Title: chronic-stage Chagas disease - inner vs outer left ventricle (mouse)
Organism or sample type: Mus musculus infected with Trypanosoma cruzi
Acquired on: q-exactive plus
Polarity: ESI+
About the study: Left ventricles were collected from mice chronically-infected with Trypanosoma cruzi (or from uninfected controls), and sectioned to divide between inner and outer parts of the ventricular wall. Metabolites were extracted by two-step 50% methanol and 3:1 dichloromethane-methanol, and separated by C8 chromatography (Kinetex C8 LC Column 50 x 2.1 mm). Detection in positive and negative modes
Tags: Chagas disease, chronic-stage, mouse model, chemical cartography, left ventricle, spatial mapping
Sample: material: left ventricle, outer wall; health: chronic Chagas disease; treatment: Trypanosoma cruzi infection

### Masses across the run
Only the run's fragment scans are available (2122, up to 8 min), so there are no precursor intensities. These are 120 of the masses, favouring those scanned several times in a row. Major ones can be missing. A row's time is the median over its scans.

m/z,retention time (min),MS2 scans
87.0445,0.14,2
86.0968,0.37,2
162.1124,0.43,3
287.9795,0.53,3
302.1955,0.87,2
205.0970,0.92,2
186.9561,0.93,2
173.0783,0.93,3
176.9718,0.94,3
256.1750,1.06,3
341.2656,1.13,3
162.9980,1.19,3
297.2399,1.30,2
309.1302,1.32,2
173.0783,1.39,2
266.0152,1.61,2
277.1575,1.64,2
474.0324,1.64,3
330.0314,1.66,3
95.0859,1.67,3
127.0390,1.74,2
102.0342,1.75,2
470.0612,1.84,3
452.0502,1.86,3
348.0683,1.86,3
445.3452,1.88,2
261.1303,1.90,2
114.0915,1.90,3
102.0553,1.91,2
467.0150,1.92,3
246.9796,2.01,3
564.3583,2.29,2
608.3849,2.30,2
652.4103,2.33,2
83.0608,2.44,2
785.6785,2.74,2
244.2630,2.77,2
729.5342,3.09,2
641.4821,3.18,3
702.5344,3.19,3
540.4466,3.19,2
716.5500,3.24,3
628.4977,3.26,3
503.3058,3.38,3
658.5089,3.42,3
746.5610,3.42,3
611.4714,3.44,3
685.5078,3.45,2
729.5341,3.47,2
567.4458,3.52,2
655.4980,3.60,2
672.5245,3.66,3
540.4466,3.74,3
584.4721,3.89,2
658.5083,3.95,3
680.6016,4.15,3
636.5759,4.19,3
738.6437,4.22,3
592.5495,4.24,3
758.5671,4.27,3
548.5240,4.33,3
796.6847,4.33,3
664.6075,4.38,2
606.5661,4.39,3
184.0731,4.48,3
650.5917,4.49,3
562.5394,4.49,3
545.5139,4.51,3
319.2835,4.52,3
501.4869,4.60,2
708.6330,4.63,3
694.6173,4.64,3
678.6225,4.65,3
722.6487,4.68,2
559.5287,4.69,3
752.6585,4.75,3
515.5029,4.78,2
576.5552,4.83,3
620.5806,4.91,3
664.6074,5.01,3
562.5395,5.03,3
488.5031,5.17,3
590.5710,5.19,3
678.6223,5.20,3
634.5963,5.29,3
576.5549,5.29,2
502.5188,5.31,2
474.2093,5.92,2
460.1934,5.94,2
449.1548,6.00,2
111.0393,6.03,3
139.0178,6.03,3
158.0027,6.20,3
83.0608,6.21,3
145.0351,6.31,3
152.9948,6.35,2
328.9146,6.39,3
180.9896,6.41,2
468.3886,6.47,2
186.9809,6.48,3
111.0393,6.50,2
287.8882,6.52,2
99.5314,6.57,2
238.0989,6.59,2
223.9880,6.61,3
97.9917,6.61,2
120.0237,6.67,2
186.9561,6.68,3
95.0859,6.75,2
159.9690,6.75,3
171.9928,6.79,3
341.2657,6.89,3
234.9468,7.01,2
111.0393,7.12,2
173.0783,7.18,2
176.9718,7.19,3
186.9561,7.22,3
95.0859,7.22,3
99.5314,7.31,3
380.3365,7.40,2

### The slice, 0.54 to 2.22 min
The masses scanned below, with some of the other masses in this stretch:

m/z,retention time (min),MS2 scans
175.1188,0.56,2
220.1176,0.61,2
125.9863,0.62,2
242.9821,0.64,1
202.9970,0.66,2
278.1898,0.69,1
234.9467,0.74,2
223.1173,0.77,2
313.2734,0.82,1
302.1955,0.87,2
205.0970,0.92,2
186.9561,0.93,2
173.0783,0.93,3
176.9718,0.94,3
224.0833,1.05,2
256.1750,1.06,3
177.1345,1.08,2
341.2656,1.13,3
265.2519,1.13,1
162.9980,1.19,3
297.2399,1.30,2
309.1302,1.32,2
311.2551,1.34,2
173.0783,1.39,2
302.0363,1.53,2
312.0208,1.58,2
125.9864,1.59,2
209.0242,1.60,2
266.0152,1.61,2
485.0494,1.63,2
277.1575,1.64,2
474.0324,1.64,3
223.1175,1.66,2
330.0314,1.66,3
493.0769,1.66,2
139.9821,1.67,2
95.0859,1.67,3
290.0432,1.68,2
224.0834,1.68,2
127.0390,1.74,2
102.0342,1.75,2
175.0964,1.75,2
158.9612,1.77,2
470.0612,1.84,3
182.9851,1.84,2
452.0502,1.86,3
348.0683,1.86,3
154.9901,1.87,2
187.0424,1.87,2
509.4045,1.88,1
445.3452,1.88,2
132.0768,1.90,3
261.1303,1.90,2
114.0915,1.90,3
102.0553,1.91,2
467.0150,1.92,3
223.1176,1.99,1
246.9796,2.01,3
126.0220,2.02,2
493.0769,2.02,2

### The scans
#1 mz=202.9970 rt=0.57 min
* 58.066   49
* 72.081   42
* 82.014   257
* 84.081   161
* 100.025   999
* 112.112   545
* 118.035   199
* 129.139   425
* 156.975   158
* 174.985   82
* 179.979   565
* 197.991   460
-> Unknown.

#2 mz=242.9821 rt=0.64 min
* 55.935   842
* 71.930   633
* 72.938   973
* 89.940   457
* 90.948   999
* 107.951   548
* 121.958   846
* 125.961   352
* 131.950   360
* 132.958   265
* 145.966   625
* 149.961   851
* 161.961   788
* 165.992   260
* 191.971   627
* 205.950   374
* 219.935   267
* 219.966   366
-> Reads as inorganic or metal-containing ion.

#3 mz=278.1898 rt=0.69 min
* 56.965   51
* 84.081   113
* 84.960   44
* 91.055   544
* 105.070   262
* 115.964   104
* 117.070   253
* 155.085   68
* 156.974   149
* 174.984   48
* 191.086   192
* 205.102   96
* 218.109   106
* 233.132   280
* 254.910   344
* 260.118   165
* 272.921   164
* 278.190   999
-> Composition C20H24N+; not identified further. Class: Dibenzocycloheptenes.
Fragment ions: 84.081: C5H10N+; 91.055: C7H7+; 105.070: C8H9+; 117.070: C9H9+; 155.085: C12H11+; 191.086: C15H11+; 205.102: C16H13+; 218.109: C17H14+•; 233.132: C18H17+; 278.190: C20H24N+ (precursor)

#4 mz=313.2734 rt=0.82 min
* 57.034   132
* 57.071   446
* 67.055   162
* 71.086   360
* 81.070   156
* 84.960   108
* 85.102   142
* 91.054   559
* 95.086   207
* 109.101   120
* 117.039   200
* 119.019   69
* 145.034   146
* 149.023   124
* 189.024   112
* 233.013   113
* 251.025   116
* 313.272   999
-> Composition C19H37O3+; not identified further.
Fragment ions: 57.034: C3H5O+; 57.071: C4H9+; 67.055: C5H7+; 71.086: C5H11+; 81.070: C6H9+; 85.102: C6H13+; 91.054: C7H7+; 95.086: C7H11+; 109.101: C8H13+; 313.272: C19H37O3+ (precursor)

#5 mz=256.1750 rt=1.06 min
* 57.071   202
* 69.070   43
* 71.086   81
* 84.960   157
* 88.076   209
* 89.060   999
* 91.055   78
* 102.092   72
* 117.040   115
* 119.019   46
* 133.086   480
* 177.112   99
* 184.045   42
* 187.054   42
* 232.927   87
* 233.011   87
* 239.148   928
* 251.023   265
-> Composition C10H26NO6+; not identified further.
Fragment ions: 57.071: C4H9+; 69.070: C5H9+; 71.086: C5H11+; 89.060: C4H9O2+; 91.055: C7H7+; 239.148: C10H23O6+

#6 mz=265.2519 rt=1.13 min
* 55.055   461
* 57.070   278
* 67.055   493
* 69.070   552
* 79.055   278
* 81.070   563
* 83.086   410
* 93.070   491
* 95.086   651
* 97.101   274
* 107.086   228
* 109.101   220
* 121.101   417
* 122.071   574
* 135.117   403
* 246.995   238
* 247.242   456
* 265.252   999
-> Lipid FA 18:1 (C18H34O2, [M+H-H2O]+), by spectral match.
Fragment ions: 55.055: C4H7+; 57.070: C4H9+; 67.055: C5H7+; 69.070: C5H9+; 79.055: C6H7+; 81.070: C6H9+; 83.086: C6H11+; 93.070: C7H9+; 95.086: C7H11+; 97.101: C7H13+; 107.086: C8H11+; 109.101: C8H13+; 121.101: C9H13+; 135.117: C10H15+; 247.242: C18H31+; 265.252: C18H33O+ (precursor)

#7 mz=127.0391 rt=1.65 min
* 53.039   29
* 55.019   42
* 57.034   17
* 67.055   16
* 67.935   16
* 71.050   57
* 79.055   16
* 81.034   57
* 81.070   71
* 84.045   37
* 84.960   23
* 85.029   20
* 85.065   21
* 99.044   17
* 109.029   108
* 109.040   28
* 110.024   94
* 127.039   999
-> Mass differences fit H2O to 109.029, C2H2O to 85.029, CH2O2 to 81.034, C2H2O3 to 53.039. Low-mass fragments fit 109.029 C6H5O2+, 99.044 C5H7O2+, 85.029 C4H5O2+, 81.034 C5H5O+, 79.055 C6H7+, 71.050 C4H7O+, 67.055 C5H7+, 57.034 C3H5O+, 55.019 C3H3O+, 53.039 C4H5+.

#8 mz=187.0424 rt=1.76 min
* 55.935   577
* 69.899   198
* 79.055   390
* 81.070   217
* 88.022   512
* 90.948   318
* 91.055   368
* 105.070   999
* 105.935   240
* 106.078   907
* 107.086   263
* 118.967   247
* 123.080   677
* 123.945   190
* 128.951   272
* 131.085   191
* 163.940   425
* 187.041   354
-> Tentative composition C8H11O3S+. The call may need more than this one scan.

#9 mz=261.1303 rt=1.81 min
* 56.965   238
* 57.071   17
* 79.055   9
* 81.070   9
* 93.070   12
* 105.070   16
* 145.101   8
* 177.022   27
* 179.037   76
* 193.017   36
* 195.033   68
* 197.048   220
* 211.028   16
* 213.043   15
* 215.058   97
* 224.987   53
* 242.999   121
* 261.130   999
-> Composition C10H22NaO6+; not identified further. Another ion of the same compound would help confirm this.

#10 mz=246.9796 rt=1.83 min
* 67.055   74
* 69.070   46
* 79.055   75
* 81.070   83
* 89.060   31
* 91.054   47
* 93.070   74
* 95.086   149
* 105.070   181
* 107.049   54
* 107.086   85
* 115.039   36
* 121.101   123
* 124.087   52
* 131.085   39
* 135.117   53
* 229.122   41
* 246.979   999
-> Unknown.

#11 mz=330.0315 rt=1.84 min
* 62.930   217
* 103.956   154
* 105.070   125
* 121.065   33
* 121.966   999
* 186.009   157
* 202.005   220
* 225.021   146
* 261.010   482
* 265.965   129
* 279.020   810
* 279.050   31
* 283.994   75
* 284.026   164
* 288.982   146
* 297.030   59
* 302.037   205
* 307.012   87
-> Mass differences fit CO to 302.037, CH2O2 to 284.026. Low-mass fragments fit 105.070 C8H9+.

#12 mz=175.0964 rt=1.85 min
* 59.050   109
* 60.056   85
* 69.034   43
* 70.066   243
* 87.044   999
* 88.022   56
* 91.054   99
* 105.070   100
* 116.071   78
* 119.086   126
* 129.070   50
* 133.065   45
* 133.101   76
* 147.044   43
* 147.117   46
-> Low-mass fragments fit 116.071 C5H10NO2+, 87.044 C4H7O2+, 70.066 C4H8N+, 59.050 C3H7O+. Commonly read as 70.066 (proline immonium), though other structures fit.

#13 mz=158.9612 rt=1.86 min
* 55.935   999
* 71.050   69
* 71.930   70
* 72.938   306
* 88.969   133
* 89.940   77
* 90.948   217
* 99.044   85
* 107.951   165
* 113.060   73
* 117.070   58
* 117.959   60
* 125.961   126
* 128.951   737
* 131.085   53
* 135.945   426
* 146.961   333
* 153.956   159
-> Reads as inorganic or metal-containing ion.

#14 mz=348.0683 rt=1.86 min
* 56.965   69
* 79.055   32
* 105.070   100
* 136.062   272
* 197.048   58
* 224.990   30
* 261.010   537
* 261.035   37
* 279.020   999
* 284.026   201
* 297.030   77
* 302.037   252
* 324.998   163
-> Tentative composition C10H15N5O7P+. A better scan would help confirm this. Much of the strong signal is not assigned to this ion.

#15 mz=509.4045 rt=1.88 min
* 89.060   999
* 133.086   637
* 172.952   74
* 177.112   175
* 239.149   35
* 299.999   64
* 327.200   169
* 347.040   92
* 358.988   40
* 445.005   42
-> Low-mass fragments fit 89.060 C4H9O2+. Commonly read as 89.060 (polyethylene glycol unit), though other structures fit. Formula candidates: C27H57O8+ 0.55. The first would be C27H56O8 as [M+H]+.

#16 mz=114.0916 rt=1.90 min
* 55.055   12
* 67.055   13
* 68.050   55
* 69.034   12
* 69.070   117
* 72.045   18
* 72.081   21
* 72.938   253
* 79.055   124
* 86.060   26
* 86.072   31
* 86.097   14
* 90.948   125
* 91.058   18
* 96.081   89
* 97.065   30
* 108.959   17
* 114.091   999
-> C6H12NO+; most likely C6H11NO as [M+H]+. No structure assigned.
Fragment ions: 55.055: C4H7+; 67.055: C5H7+; 68.050: C4H6N+; 69.034: C4H5O+; 69.070: C5H9+; 72.045: C3H6NO+; 72.081: C4H10N+; 79.055: C6H7+; 86.060: C4H8NO+; 86.097: C5H12N+; 96.081: C6H10N+; 97.065: C6H9O+; 114.091: C6H12NO+ (precursor)
Candidates for C6H11NO [M+H]+, with the chance of each: Caprolactam, OC1=NCCCCC1 0.42; cyclopentanecarboxamide, NC(=O)C1CCCC1 0.03; 2-hydroxyhexanenitrile, CCCCC(O)C#N 0.03; something else 0.52

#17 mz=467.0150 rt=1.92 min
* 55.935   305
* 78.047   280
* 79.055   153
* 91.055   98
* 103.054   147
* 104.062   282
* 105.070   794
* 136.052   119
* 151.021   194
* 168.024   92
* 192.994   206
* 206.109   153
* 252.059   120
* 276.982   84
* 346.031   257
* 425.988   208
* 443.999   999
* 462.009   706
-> Likely iron adduct ion: FeC17H17NO11+.

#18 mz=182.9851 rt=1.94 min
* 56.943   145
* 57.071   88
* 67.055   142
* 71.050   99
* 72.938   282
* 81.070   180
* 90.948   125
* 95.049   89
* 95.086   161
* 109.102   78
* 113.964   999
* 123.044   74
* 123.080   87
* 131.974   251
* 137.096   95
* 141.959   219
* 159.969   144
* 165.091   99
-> Reads as inorganic or metal-containing ion.

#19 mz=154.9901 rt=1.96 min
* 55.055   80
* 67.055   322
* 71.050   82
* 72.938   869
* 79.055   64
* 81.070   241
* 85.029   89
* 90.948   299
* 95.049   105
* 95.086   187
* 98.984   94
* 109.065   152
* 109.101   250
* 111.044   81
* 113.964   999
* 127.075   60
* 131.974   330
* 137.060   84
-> Likely iron adduct ion: FeC4H7N2O+.

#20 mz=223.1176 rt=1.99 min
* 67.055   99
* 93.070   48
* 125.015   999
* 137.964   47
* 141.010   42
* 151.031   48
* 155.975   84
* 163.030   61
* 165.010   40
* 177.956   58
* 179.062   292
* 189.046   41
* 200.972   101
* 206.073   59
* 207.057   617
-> Composition C9H19O6+; not identified further. A better scan would help confirm this. Much of the strong signal is not assigned to this ion.

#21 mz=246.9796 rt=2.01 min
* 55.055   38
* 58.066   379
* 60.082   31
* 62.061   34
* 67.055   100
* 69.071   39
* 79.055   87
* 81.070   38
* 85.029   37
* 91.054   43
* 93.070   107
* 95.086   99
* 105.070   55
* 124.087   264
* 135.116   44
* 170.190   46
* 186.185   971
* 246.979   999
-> Not annotated.

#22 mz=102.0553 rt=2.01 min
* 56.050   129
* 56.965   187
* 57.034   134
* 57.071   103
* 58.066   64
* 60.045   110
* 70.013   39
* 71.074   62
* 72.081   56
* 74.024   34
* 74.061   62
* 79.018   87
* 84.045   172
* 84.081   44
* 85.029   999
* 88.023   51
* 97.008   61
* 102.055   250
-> C4H8NO2+; most likely C4H7NO2 as [M+H]+. No structure assigned.
Fragment ions: 56.050: C3H6N+; 57.034: C3H5O+; 58.066: C3H8N+; 60.045: C2H6NO+; 74.061: C3H8NO+; 84.045: C4H6NO+; 85.029: C4H5O2+; 102.055: C4H8NO2+ (precursor)
Candidates for C4H7NO2 [M+H]+, with the chance of each: Acetoacetamide, CC(=O)CC(N)=O 0.33; something else 0.67

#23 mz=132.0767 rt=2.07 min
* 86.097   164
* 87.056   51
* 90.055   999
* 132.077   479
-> [M+H]+ of C4H9N3O2, probably Creatine, CN(CC(=O)O)C(=N)N.
Fragment ions: 87.056: C3H7N2O+; 90.055: C3H8NO2+; 132.077: C4H10N3O2+ (precursor)
Candidates for C4H9N3O2 [M+H]+, with the chance of each: Creatine, CN(CC(=O)O)C(=N)N 0.88; something else 0.12

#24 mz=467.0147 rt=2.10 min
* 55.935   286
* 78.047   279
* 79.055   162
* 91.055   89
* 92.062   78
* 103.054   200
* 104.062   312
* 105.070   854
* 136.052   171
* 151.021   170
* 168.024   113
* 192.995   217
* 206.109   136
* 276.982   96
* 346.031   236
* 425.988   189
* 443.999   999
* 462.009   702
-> Likely iron adduct ion: FeC17H17NO11+.

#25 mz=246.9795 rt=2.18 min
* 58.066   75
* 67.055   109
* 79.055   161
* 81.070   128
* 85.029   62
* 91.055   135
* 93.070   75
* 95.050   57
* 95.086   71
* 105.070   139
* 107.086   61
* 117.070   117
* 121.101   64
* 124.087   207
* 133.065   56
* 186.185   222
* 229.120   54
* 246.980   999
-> Unknown.

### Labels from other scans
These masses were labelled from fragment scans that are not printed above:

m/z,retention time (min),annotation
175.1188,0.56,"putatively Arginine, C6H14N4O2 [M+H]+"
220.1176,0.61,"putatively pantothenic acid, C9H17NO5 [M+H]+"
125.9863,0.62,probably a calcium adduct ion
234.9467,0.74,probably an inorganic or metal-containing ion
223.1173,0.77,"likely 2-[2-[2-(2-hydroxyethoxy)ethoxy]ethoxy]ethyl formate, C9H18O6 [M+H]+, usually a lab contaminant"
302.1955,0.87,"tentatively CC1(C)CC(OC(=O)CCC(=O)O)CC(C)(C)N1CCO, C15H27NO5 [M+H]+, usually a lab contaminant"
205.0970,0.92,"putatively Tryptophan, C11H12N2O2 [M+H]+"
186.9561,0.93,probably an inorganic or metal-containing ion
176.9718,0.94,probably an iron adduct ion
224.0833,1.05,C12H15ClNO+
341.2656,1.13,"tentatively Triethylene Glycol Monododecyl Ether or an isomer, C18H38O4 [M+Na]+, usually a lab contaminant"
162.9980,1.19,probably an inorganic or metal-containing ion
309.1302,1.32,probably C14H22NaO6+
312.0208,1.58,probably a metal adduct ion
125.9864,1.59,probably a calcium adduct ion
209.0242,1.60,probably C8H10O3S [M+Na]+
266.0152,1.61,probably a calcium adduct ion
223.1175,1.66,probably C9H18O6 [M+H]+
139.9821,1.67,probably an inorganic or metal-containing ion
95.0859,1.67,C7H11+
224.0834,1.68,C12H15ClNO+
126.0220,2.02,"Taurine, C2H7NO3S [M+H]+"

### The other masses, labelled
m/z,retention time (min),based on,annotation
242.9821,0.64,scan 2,probably an inorganic or metal-containing ion
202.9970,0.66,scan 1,unknown
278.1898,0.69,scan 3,C20H24N+
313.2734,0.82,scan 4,C19H37O3+
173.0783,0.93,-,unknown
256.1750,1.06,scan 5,C10H26NO6+
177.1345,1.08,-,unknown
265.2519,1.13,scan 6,"putatively FA 18:1, C18H34O2 [M+H-H2O]+"
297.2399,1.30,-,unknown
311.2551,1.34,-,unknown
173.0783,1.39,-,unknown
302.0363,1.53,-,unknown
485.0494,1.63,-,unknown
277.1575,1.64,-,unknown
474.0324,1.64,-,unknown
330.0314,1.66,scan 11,unknown
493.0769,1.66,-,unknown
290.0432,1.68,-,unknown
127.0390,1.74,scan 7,unknown
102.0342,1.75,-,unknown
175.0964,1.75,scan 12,unknown
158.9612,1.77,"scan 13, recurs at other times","probably an inorganic or metal-containing ion (perhaps background, or a peak's tail)"
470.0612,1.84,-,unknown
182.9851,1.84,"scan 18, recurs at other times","probably an inorganic or metal-containing ion (perhaps background, or a peak's tail)"
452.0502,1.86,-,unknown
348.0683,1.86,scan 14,tentatively C10H15N5O7P+ (the spectrum may be mixed)
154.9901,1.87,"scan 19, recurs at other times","probably an iron adduct ion (perhaps background, or a peak's tail)"
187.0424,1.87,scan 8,tentatively C8H11O3S+
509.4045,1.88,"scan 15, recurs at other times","unknown (perhaps background, or a peak's tail)"
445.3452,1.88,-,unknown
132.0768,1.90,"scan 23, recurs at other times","likely Creatine, C4H9N3O2 [M+H]+ (perhaps background, or a peak's tail)"
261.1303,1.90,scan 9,probably C10H22NaO6+
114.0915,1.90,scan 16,probably C6H11NO [M+H]+
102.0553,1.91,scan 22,probably C4H7NO2 [M+H]+
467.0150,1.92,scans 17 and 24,probably an iron adduct ion
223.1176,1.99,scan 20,probably C9H19O6+ (the spectrum may be mixed)
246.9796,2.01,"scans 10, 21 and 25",unknown
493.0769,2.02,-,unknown